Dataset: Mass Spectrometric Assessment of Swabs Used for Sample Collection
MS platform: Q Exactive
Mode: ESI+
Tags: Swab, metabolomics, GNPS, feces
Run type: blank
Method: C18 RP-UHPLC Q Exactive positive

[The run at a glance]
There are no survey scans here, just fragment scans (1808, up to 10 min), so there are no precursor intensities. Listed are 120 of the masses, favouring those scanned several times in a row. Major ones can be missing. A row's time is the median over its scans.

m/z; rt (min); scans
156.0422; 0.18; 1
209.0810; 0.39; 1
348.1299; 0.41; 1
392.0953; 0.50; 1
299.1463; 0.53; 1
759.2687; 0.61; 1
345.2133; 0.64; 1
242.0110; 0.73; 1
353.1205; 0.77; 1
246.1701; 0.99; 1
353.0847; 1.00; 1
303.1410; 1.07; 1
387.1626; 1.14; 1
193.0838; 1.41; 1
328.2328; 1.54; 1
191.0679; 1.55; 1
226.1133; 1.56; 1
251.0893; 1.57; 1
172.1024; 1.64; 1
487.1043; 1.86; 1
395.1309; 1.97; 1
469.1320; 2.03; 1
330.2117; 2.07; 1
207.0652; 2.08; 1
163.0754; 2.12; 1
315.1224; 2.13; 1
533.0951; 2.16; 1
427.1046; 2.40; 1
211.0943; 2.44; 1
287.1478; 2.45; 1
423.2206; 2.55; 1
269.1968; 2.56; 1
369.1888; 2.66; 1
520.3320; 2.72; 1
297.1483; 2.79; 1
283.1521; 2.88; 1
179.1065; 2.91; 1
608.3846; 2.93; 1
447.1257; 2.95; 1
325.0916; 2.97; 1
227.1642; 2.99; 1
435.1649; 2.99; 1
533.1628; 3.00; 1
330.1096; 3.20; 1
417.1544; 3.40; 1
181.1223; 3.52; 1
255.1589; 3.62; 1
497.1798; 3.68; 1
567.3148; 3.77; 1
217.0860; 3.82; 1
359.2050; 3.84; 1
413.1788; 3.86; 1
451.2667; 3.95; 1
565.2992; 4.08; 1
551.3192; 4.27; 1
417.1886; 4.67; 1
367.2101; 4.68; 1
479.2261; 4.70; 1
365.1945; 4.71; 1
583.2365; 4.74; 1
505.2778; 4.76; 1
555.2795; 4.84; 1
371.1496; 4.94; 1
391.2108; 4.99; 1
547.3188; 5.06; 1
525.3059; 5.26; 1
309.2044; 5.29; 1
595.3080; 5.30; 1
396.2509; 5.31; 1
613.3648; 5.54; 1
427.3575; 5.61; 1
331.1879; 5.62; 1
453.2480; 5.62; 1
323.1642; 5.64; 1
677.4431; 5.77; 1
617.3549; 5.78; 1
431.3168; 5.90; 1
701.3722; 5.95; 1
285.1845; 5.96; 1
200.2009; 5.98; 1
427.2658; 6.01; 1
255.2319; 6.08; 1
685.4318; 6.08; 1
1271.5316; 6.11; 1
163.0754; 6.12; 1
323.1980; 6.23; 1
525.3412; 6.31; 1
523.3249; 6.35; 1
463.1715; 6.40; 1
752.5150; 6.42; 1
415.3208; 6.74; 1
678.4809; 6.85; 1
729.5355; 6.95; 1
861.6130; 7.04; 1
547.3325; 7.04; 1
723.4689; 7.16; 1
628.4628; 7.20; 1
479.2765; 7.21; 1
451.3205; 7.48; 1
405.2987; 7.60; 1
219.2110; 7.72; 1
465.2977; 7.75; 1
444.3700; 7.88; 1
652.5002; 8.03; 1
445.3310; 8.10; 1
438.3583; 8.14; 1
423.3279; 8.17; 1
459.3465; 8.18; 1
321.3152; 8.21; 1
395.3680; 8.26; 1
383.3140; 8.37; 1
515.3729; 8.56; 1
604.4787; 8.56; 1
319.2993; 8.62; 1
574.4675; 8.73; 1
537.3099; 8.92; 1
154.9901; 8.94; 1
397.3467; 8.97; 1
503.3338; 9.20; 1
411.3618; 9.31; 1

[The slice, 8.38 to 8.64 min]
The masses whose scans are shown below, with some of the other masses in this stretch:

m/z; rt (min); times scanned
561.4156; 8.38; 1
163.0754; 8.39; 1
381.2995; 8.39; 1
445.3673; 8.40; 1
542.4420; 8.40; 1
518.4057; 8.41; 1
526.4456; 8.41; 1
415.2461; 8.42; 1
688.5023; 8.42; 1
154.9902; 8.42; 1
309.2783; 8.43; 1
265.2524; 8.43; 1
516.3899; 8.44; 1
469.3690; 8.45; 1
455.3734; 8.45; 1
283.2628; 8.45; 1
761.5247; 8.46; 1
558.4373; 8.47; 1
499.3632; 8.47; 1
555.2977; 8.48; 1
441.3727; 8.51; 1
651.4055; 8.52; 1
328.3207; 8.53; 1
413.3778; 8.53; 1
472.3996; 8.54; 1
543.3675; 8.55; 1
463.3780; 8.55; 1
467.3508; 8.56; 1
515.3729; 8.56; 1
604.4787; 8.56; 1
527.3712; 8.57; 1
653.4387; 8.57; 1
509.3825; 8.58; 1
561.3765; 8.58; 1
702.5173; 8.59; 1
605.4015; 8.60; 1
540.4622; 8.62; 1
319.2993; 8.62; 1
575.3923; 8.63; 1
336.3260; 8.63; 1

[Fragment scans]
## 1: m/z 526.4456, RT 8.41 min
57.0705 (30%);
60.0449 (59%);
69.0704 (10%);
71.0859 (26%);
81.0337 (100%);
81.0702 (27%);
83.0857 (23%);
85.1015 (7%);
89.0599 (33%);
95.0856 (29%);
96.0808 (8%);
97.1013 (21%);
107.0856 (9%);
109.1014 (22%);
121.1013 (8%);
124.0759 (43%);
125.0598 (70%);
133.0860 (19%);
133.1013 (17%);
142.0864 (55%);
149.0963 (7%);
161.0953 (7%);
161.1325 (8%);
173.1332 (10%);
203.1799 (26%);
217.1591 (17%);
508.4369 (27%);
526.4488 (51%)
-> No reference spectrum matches. No confident formula. Mass differences fit H2O to 508.4369. Small ions: 173.1332 C13H17+, 161.1325 C12H17+, 149.0963 C10H13O+, 142.0864 C7H12NO2+, 133.1013 C10H13+, 133.0860 C6H13O3+, 125.0598 C7H9O2+, 124.0759 C7H10NO+, 109.1014 C8H13+, 107.0856 C8H11+, 97.1013 C7H13+, 96.0808 C6H10N+, 95.0856 C7H11+, 89.0599 C4H9O2+, 85.1015 C6H13+, 83.0857 C6H11+, 81.0702 C6H9+, 81.0337 C5H5O+, 71.0859 C5H11+, 69.0704 C5H9+, 60.0449 C2H6NO+, 57.0705 C4H9+. Possible markers: 133.0860 (polyethylene glycol unit), 89.0599 (polyethylene glycol unit).

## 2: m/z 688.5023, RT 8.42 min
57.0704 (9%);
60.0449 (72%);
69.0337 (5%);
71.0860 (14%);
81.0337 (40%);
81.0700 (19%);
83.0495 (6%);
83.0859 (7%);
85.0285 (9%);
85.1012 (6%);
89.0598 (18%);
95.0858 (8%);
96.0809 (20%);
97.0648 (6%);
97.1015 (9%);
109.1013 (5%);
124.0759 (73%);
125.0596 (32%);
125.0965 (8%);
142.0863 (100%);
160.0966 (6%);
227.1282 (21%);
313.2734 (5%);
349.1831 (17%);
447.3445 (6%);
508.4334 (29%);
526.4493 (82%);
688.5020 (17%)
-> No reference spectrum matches. No confident formula. Mass differences fit C6H10O5 to 526.4493. Small ions: 160.0966 C7H14NO3+, 142.0863 C7H12NO2+, 125.0596 C7H9O2+, 124.0759 C7H10NO+, 109.1013 C8H13+, 97.1015 C7H13+, 97.0648 C6H9O+, 96.0809 C6H10N+, 95.0858 C7H11+, 89.0598 C4H9O2+, 85.1012 C6H13+, 85.0285 C4H5O2+, 83.0859 C6H11+, 83.0495 C5H7O+, 81.0700 C6H9+, 81.0337 C5H5O+, 71.0860 C5H11+, 69.0337 C4H5O+, 60.0449 C2H6NO+, 57.0704 C4H9+. Possible markers: 89.0598 (polyethylene glycol unit).

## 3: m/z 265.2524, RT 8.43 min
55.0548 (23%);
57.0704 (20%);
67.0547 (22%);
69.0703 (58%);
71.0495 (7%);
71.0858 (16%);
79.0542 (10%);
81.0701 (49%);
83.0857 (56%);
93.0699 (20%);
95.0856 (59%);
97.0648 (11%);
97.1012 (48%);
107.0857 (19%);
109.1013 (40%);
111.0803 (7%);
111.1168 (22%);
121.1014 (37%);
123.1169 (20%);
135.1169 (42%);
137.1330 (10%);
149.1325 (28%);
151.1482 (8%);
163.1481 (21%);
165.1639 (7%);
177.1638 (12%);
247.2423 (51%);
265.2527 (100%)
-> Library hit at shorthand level: FA 18:1 | C18H34O2 | [M+H-H2O]+. The chain is known only by its carbons and double bonds. Belongs to fatty acid.
Fragment ions: 265.2527 precursor; 247.2423 C18H31+ (H2O lost); 177.1638 C13H21+ (C5H12O lost); 165.1639 C12H21+; 163.1481 C12H19+; 151.1482 C11H19+; 149.1325 C11H17+; 137.1330 C10H17+; 135.1169 C10H15+; 123.1169 C9H15+; 111.1168 C8H15+; 111.0803 C7H11O+; 109.1013 C8H13+; 107.0857 C8H11+; 97.1012 C7H13+; 97.0648 C6H9O+; 95.0856 C7H11+; 93.0699 C7H9+; 83.0857 C6H11+; 81.0701 C6H9+; 79.0542 C6H7+; 71.0858 C5H11+; 71.0495 C4H7O+; 69.0703 C5H9+; 67.0547 C5H7+; 57.0704 C4H9+; 55.0548 C4H7+

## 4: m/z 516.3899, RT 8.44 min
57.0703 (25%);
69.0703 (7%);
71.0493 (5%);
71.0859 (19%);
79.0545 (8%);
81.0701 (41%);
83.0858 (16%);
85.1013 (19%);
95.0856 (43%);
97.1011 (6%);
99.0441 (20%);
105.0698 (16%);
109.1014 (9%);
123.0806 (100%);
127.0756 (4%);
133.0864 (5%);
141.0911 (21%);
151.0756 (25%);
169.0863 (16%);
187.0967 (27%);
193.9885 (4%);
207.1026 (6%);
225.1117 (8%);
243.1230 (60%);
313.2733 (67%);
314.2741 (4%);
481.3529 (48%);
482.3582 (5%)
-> Ion formula probably C28H54NO7+.
Fragment ions: 481.3529 C28H49O6+ (H2O + NH3 lost); 313.2733 C19H37O3+; 243.1230 C12H19O5+; 225.1117 C12H17O4+; 207.1026 C12H15O3+; 187.0967 C9H15O4+; 169.0863 C9H13O3+; 151.0756 C9H11O2+; 141.0911 C8H13O2+; 127.0756 C7H11O2+; 123.0806 C8H11O+; 109.1014 C8H13+; 105.0698 C8H9+; 99.0441 C5H7O2+; 97.1011 C7H13+; 95.0856 C7H11+; 85.1013 C6H13+; 83.0858 C6H11+; 81.0701 C6H9+; 79.0545 C6H7+; 71.0859 C5H11+; 71.0493 C4H7O+; 69.0703 C5H9+; 57.0703 C4H9+

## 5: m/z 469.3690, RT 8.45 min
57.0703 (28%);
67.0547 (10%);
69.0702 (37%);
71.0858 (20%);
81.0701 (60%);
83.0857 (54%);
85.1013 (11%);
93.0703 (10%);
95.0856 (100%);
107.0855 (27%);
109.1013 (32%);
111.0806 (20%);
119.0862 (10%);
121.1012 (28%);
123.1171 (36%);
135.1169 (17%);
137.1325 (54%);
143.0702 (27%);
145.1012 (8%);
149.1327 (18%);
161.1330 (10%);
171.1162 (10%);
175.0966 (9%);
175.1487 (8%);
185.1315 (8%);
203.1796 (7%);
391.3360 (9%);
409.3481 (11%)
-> The ion is C31H49O3+.
Fragment ions: 409.3481 C29H45O+ (C2H4O2 lost); 391.3360 C29H43+ (C2H6O3 lost); 203.1796 C15H23+; 175.1487 C13H19+; 171.1162 C13H15+; 161.1330 C12H17+; 149.1327 C11H17+; 145.1012 C11H13+; 143.0702 C7H11O3+; 137.1325 C10H17+; 135.1169 C10H15+; 123.1171 C9H15+; 119.0862 C9H11+; 111.0806 C7H11O+; 109.1013 C8H13+; 107.0855 C8H11+; 95.0856 C7H11+; 93.0703 C7H9+; 85.1013 C6H13+; 83.0857 C6H11+; 81.0701 C6H9+; 71.0858 C5H11+; 69.0702 C5H9+; 67.0547 C5H7+; 57.0703 C4H9+

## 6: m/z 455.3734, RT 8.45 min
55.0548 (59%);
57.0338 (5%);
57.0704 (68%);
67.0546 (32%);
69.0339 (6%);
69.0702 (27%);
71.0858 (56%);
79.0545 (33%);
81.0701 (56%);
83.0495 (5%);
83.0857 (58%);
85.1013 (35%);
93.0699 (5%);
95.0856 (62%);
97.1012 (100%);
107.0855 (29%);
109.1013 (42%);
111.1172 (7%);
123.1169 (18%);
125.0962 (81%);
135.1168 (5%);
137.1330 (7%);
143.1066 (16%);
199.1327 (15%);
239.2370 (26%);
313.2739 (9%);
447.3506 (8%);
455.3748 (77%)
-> Ion formula probably C27H51O5+. Class: Glycerolipids.
Fragment ions: 455.3748 precursor; 313.2739 C19H37O3+; 239.2370 C16H31O+; 199.1327 C11H19O3+; 143.1066 C8H15O2+; 137.1330 C10H17+; 135.1168 C10H15+; 123.1169 C9H15+; 111.1172 C8H15+; 109.1013 C8H13+; 107.0855 C8H11+; 97.1012 C7H13+; 95.0856 C7H11+; 93.0699 C7H9+; 85.1013 C6H13+; 83.0857 C6H11+; 83.0495 C5H7O+; 81.0701 C6H9+; 79.0545 C6H7+; 71.0858 C5H11+; 69.0702 C5H9+; 69.0339 C4H5O+; 67.0546 C5H7+; 57.0704 C4H9+; 57.0338 C3H5O+; 55.0548 C4H7+

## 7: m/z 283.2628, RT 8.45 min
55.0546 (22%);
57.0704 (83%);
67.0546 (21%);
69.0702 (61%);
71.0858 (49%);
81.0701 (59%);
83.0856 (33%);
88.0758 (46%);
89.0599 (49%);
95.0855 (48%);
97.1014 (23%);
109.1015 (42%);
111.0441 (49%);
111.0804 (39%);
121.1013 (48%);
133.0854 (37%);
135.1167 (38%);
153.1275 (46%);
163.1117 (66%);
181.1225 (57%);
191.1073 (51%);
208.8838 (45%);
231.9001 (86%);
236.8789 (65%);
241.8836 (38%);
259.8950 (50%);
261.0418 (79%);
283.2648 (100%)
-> Appears at about the same time as scan 3, and together they fit one molecule, C18H34O2, as [M+H-H2O]+ there and [M+H]+ here. The ion is then C18H35O2+.
Fragment ions: 283.2648 precursor; 153.1275 C10H17O+; 135.1167 C10H15+; 111.0804 C7H11O+; 109.1015 C8H13+; 97.1014 C7H13+; 95.0855 C7H11+; 83.0856 C6H11+; 81.0701 C6H9+; 71.0858 C5H11+; 69.0702 C5H9+; 67.0546 C5H7+; 57.0704 C4H9+; 55.0546 C4H7+

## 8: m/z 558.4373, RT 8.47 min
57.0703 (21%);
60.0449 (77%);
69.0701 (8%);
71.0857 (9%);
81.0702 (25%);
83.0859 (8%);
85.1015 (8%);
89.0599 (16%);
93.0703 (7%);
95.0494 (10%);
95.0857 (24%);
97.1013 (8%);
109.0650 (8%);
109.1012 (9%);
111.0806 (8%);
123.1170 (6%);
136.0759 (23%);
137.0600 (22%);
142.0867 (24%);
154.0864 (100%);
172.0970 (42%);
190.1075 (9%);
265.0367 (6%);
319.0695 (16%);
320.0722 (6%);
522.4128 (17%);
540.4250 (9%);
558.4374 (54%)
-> Formula only (level 4): C31H59NO7, [M+H]+.
Fragment ions: 558.4374 precursor; 540.4250 C31H58NO6+ (H2O lost); 190.1075 C8H16NO4+; 172.0970 C8H14NO3+; 154.0864 C8H12NO2+; 142.0867 C7H12NO2+; 137.0600 C8H9O2+; 136.0759 C8H10NO+; 123.1170 C9H15+; 111.0806 C7H11O+; 109.1012 C8H13+; 109.0650 C7H9O+; 97.1013 C7H13+; 95.0857 C7H11+; 95.0494 C6H7O+; 93.0703 C7H9+; 85.1015 C6H13+; 83.0859 C6H11+; 81.0702 C6H9+; 71.0857 C5H11+; 69.0701 C5H9+; 60.0449 C2H6NO+; 57.0703 C4H9+

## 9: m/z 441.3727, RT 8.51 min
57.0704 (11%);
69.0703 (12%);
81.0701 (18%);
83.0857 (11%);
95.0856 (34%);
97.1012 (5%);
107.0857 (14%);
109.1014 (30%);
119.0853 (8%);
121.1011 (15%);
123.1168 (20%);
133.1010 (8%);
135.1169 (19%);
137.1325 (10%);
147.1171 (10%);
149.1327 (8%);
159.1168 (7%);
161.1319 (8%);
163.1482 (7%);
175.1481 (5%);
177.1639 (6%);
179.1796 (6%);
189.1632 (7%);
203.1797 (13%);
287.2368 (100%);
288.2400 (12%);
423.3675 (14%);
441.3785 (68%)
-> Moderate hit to 11-oxo-alpha-amyrin, CC1CCC2(C)CCC3(C)C(=CC(=O)C4C5(C)CCC(O)C(C)(C)C5CCC43C)C2C1C; C30H48O2 as [M+H]+. The formula is firmer than the structure. Belongs to Lipids and lipid-like molecules > Prenol lipids.
Fragment ions: 287.2368 C20H31O+; 189.1632 C14H21+; 177.1639 C13H21+; 175.1481 C13H19+; 163.1482 C12H19+; 161.1319 C12H17+; 149.1327 C11H17+; 147.1171 C11H15+; 137.1325 C10H17+; 135.1169 C10H15+; 133.1010 C10H13+; 123.1168 C9H15+; 119.0853 C9H11+; 109.1014 C8H13+; 107.0857 C8H11+; 95.0856 C7H11+; 83.0857 C6H11+; 81.0701 C6H9+; 69.0703 C5H9+

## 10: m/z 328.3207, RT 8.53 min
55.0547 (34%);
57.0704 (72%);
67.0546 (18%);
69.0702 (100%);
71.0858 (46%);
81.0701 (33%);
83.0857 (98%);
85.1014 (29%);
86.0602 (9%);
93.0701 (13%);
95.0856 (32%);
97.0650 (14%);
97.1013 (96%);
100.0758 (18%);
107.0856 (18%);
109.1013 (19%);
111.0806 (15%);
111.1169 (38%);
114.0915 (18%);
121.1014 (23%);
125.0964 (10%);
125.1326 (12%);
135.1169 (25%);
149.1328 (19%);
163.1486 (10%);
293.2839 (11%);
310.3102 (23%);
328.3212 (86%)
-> The ion is C20H42NO2+. Class: Fatty Acyls.
Fragment ions: 328.3212 precursor; 310.3102 C20H40NO+ (H2O lost); 293.2839 C20H37O+ (H2O + NH3 lost); 163.1486 C12H19+; 149.1328 C11H17+; 135.1169 C10H15+; 125.1326 C9H17+; 114.0915 C6H12NO+; 111.1169 C8H15+; 111.0806 C7H11O+; 109.1013 C8H13+; 107.0856 C8H11+; 100.0758 C5H10NO+; 97.1013 C7H13+; 97.0650 C6H9O+; 95.0856 C7H11+; 93.0701 C7H9+; 86.0602 C4H8NO+; 85.1014 C6H13+; 83.0857 C6H11+; 81.0701 C6H9+; 71.0858 C5H11+; 69.0702 C5H9+; 67.0546 C5H7+; 57.0704 C4H9+; 55.0547 C4H7+

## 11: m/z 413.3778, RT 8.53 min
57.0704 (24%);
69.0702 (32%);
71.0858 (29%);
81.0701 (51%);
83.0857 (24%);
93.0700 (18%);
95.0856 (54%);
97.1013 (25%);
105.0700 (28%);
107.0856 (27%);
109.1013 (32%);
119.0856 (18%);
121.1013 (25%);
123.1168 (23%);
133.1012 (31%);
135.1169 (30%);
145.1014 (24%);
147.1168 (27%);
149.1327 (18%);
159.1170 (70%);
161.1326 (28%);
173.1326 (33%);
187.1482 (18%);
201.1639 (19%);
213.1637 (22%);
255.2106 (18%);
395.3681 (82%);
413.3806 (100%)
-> Level 3: related to the [M+H-H2O]+ ion of 7alpha-Hydroxycholesterol, CC(C)CCCC(C)C1CCC2C3C(O)C=C4CC(O)CCC4(C)C3CCC12C, with +C2H4 (+28.0313 Da). Ion formula C29H49O+.
Fragment ions: 413.3806 precursor; 395.3681 C29H47+ (H2O lost); 255.2106 C19H27+; 213.1637 C16H21+; 201.1639 C15H21+; 187.1482 C14H19+; 173.1326 C13H17+; 161.1326 C12H17+; 159.1170 C12H15+; 149.1327 C11H17+; 147.1168 C11H15+; 145.1014 C11H13+; 135.1169 C10H15+; 133.1012 C10H13+; 123.1168 C9H15+; 119.0856 C9H11+; 109.1013 C8H13+; 107.0856 C8H11+; 105.0700 C8H9+; 97.1013 C7H13+; 95.0856 C7H11+; 93.0700 C7H9+; 83.0857 C6H11+; 81.0701 C6H9+; 71.0858 C5H11+; 69.0702 C5H9+; 57.0704 C4H9+

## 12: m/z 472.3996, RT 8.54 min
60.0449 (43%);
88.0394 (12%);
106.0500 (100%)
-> The ion is C27H54NO5+.
Fragment ions: 106.0500 C3H8NO3+; 88.0394 C3H6NO2+; 60.0449 C2H6NO+

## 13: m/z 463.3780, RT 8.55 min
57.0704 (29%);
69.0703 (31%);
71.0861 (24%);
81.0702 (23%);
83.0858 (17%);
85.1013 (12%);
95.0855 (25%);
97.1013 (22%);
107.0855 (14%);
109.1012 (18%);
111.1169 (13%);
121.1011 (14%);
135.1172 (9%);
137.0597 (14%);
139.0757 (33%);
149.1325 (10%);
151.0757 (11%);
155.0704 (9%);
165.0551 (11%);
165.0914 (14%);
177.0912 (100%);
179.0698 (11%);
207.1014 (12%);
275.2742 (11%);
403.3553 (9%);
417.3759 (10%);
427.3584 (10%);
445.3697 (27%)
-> The ion is C29H51O4+.
Fragment ions: 445.3697 C29H49O3+ (H2O lost); 427.3584 C29H47O2+ (2 H2O lost); 275.2742 C20H35+; 207.1014 C12H15O3+; 179.0698 C10H11O3+; 177.0912 C11H13O2+; 165.0914 C10H13O2+; 165.0551 C9H9O3+; 155.0704 C8H11O3+; 151.0757 C9H11O2+; 149.1325 C11H17+; 139.0757 C8H11O2+; 137.0597 C8H9O2+; 135.1172 C10H15+; 111.1169 C8H15+; 109.1012 C8H13+; 107.0855 C8H11+; 97.1013 C7H13+; 95.0855 C7H11+; 85.1013 C6H13+; 83.0858 C6H11+; 81.0702 C6H9+; 71.0861 C5H11+; 69.0703 C5H9+; 57.0704 C4H9+

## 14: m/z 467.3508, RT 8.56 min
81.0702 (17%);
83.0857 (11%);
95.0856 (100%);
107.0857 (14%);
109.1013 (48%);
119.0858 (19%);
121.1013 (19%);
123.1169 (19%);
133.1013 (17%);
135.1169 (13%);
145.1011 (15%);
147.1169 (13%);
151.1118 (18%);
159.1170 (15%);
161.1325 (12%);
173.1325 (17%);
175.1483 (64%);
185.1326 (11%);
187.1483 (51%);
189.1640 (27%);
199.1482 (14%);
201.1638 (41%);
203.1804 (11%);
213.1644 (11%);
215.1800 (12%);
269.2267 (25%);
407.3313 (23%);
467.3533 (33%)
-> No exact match. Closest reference: methyl betulonate, C=C(C)C1CCC2(C(=O)OC)CCC3(C)C(CCC4C5(C)CCC(=O)C(C)(C)C5CCC43C)C12 ([M+H-H2O]+ 451.3571), shifted by +15.9949 (+O). Ion formula C31H47O3+. Probably an extra oxygen (hydroxylated or oxidized form); the site is not known. The scaffold is a hypothesis.
Fragment ions: 467.3533 precursor; 407.3313 C29H43O+ (C2H4O2 lost); 215.1800 C16H23+; 213.1644 C16H21+; 203.1804 C15H23+; 201.1638 C15H21+; 199.1482 C15H19+; 189.1640 C14H21+; 187.1483 C14H19+; 185.1326 C14H17+; 175.1483 C13H19+; 173.1325 C13H17+; 161.1325 C12H17+; 159.1170 C12H15+; 151.1118 C10H15O+; 147.1169 C11H15+; 145.1011 C11H13+; 135.1169 C10H15+; 133.1013 C10H13+; 123.1169 C9H15+; 119.0858 C9H11+; 109.1013 C8H13+; 107.0857 C8H11+; 95.0856 C7H11+; 83.0857 C6H11+; 81.0702 C6H9+

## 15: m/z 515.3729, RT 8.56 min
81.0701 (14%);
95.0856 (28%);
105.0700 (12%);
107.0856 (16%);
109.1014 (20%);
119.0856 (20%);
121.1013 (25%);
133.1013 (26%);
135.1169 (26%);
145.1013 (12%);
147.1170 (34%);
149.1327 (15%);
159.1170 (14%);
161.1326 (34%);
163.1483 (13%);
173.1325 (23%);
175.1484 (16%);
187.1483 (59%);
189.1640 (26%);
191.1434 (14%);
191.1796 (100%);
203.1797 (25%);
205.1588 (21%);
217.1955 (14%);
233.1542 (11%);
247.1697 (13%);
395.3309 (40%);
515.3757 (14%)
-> The ion is C32H51O5+.
Fragment ions: 515.3757 precursor; 395.3309 C28H43O+; 247.1697 C16H23O2+; 233.1542 C15H21O2+; 217.1955 C16H25+; 205.1588 C14H21O+; 203.1797 C15H23+; 191.1796 C14H23+; 191.1434 C13H19O+; 189.1640 C14H21+; 187.1483 C14H19+; 175.1484 C13H19+; 173.1325 C13H17+; 163.1483 C12H19+; 161.1326 C12H17+; 159.1170 C12H15+; 149.1327 C11H17+; 147.1170 C11H15+; 145.1013 C11H13+; 135.1169 C10H15+; 133.1013 C10H13+; 119.0856 C9H11+; 109.1014 C8H13+; 107.0856 C8H11+; 105.0700 C8H9+; 95.0856 C7H11+; 81.0701 C6H9+

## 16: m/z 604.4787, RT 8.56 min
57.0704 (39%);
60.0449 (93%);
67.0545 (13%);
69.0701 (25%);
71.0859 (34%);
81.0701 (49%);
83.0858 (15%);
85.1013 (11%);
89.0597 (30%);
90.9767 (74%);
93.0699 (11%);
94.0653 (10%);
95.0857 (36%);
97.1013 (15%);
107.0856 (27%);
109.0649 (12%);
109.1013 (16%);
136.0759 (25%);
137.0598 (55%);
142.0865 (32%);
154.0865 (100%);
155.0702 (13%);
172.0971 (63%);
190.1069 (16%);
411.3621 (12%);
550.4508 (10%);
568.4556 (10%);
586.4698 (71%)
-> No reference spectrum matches. No confident formula. Mass differences fit H2O to 586.4698. Small ions: 172.0971 C8H14NO3+, 155.0702 C8H11O3+, 154.0865 C8H12NO2+, 142.0865 C7H12NO2+, 136.0759 C8H10NO+, 109.1013 C8H13+, 109.0649 C7H9O+, 107.0856 C8H11+, 97.1013 C7H13+, 95.0857 C7H11+, 94.0653 C6H8N+, 93.0699 C7H9+, 89.0597 C4H9O2+, 85.1013 C6H13+, 83.0858 C6H11+, 81.0701 C6H9+, 71.0859 C5H11+, 69.0701 C5H9+, 67.0545 C5H7+, 60.0449 C2H6NO+, 57.0704 C4H9+. Possible markers: 136.0759 (tyrosine immonium), 89.0597 (polyethylene glycol unit).

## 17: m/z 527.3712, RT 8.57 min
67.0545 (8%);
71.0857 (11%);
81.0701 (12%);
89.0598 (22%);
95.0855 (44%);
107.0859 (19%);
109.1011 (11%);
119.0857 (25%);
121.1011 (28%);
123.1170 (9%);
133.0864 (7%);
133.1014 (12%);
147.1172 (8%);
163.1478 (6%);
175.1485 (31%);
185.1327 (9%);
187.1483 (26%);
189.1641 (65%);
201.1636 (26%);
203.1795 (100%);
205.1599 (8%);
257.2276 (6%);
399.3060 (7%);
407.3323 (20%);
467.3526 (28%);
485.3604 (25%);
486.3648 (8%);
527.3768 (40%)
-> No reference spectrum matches. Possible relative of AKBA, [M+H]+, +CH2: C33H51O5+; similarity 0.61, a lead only. Candidate ion formulas, none certain: C33H51O5+ 0.26. Mass differences fit C2H2O to 485.3604. Small ions: 163.1478 C12H19+, 147.1172 C11H15+, 133.1014 C10H13+, 133.0864 C6H13O3+, 123.1170 C9H15+, 119.0857 C9H11+, 109.1011 C8H13+, 107.0859 C8H11+, 95.0855 C7H11+, 89.0598 C4H9O2+, 81.0701 C6H9+, 71.0857 C5H11+, 67.0545 C5H7+. Possible markers: 89.0598 (polyethylene glycol unit).

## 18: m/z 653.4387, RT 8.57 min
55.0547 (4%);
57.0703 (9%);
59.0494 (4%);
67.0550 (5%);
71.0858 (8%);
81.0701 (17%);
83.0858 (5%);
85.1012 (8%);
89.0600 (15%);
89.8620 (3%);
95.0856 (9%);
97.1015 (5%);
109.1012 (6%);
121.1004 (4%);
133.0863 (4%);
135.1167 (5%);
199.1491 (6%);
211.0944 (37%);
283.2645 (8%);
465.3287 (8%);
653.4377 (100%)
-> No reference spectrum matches. No confident formula. Small ions: 135.1167 C10H15+, 133.0863 C6H13O3+, 109.1012 C8H13+, 97.1015 C7H13+, 95.0856 C7H11+, 89.0600 C4H9O2+, 85.1012 C6H13+, 83.0858 C6H11+, 81.0701 C6H9+, 71.0858 C5H11+, 59.0494 C3H7O+, 57.0703 C4H9+, 55.0547 C4H7+. Possible markers: 89.0600 (polyethylene glycol unit).

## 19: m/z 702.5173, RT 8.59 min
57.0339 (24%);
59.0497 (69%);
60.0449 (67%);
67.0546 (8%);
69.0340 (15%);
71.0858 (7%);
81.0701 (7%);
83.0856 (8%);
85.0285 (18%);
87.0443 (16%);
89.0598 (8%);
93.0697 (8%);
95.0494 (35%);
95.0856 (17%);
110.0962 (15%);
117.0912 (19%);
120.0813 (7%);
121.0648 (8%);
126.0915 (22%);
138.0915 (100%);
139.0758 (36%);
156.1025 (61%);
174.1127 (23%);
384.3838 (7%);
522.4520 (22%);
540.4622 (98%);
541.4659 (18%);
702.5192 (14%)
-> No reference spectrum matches. Candidate ion formulas, none certain: C38H72NO10+ 0.19. Small ions: 174.1127 C8H16NO3+, 156.1025 C8H14NO2+, 139.0758 C8H11O2+, 138.0915 C8H12NO+, 126.0915 C7H12NO+, 121.0648 C8H9O+, 120.0813 C8H10N+, 117.0912 C6H13O2+, 110.0962 C7H12N+, 95.0856 C7H11+, 95.0494 C6H7O+, 93.0697 C7H9+, 89.0598 C4H9O2+, 87.0443 C4H7O2+, 85.0285 C4H5O2+, 83.0856 C6H11+, 81.0701 C6H9+, 71.0858 C5H11+, 69.0340 C4H5O+, 67.0546 C5H7+, 60.0449 C2H6NO+, 59.0497 C3H7O+, 57.0339 C3H5O+.

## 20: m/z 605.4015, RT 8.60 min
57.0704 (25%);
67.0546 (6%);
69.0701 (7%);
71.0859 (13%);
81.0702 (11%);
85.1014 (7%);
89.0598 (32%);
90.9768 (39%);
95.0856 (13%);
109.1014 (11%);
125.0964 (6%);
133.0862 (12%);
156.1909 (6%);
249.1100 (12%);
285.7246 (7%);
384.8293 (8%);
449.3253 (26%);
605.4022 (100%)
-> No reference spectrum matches. No confident formula. Small ions: 133.0862 C6H13O3+, 109.1014 C8H13+, 95.0856 C7H11+, 89.0598 C4H9O2+, 85.1014 C6H13+, 81.0702 C6H9+, 71.0859 C5H11+, 69.0701 C5H9+, 67.0546 C5H7+, 57.0704 C4H9+. Possible markers: 133.0862 (polyethylene glycol unit), 89.0598 (polyethylene glycol unit).

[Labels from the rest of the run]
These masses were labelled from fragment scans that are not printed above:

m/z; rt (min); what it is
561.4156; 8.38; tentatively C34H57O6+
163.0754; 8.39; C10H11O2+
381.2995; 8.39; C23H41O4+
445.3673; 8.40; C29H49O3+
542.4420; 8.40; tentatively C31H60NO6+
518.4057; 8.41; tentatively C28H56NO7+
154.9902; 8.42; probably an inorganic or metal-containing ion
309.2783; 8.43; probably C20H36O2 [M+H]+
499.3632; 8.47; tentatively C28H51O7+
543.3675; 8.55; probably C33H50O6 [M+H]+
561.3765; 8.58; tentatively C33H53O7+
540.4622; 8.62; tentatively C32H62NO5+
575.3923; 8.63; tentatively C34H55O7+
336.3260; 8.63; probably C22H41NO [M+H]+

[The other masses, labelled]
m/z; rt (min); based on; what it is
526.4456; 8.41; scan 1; unassigned
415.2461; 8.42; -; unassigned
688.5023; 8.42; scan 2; unassigned
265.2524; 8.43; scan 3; putatively FA 18:1, C18H34O2 [M+H-H2O]+
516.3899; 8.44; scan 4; tentatively C28H54NO7+
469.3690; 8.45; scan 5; C31H49O3+
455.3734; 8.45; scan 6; tentatively C27H51O5+
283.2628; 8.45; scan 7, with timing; probably [M+H]+ of the molecule that gives 265.2524 (putatively FA 18:1)
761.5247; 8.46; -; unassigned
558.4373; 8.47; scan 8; probably C31H59NO7 [M+H]+
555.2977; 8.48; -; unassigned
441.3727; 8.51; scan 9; tentatively 11-oxo-alpha-amyrin or an isomer, C30H48O2 [M+H]+
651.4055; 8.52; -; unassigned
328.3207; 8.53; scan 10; C20H42NO2+
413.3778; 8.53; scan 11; C29H49O+
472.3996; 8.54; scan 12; C27H54NO5+
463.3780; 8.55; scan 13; C29H51O4+
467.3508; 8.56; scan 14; C31H47O3+
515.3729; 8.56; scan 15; C32H51O5+
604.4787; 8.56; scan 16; unassigned
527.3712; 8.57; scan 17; unassigned
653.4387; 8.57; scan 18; unassigned
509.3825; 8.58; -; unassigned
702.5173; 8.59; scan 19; unassigned
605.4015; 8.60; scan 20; unassigned
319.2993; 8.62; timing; probably [M+H-NH3]+ of the molecule that gives 336.3260 (C22H41NO)

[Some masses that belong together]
- At 8.43 min, 2 masses probably come from one molecule, putatively FA 18:1 (C18H34O2): 265.2524 [M+H-H2O]+ and 283.2628 [M+H]+.
- At 8.63 min, 2 masses probably come from one molecule, C22H41NO: 336.3260 [M+H]+ and 319.2993 [M+H-NH3]+.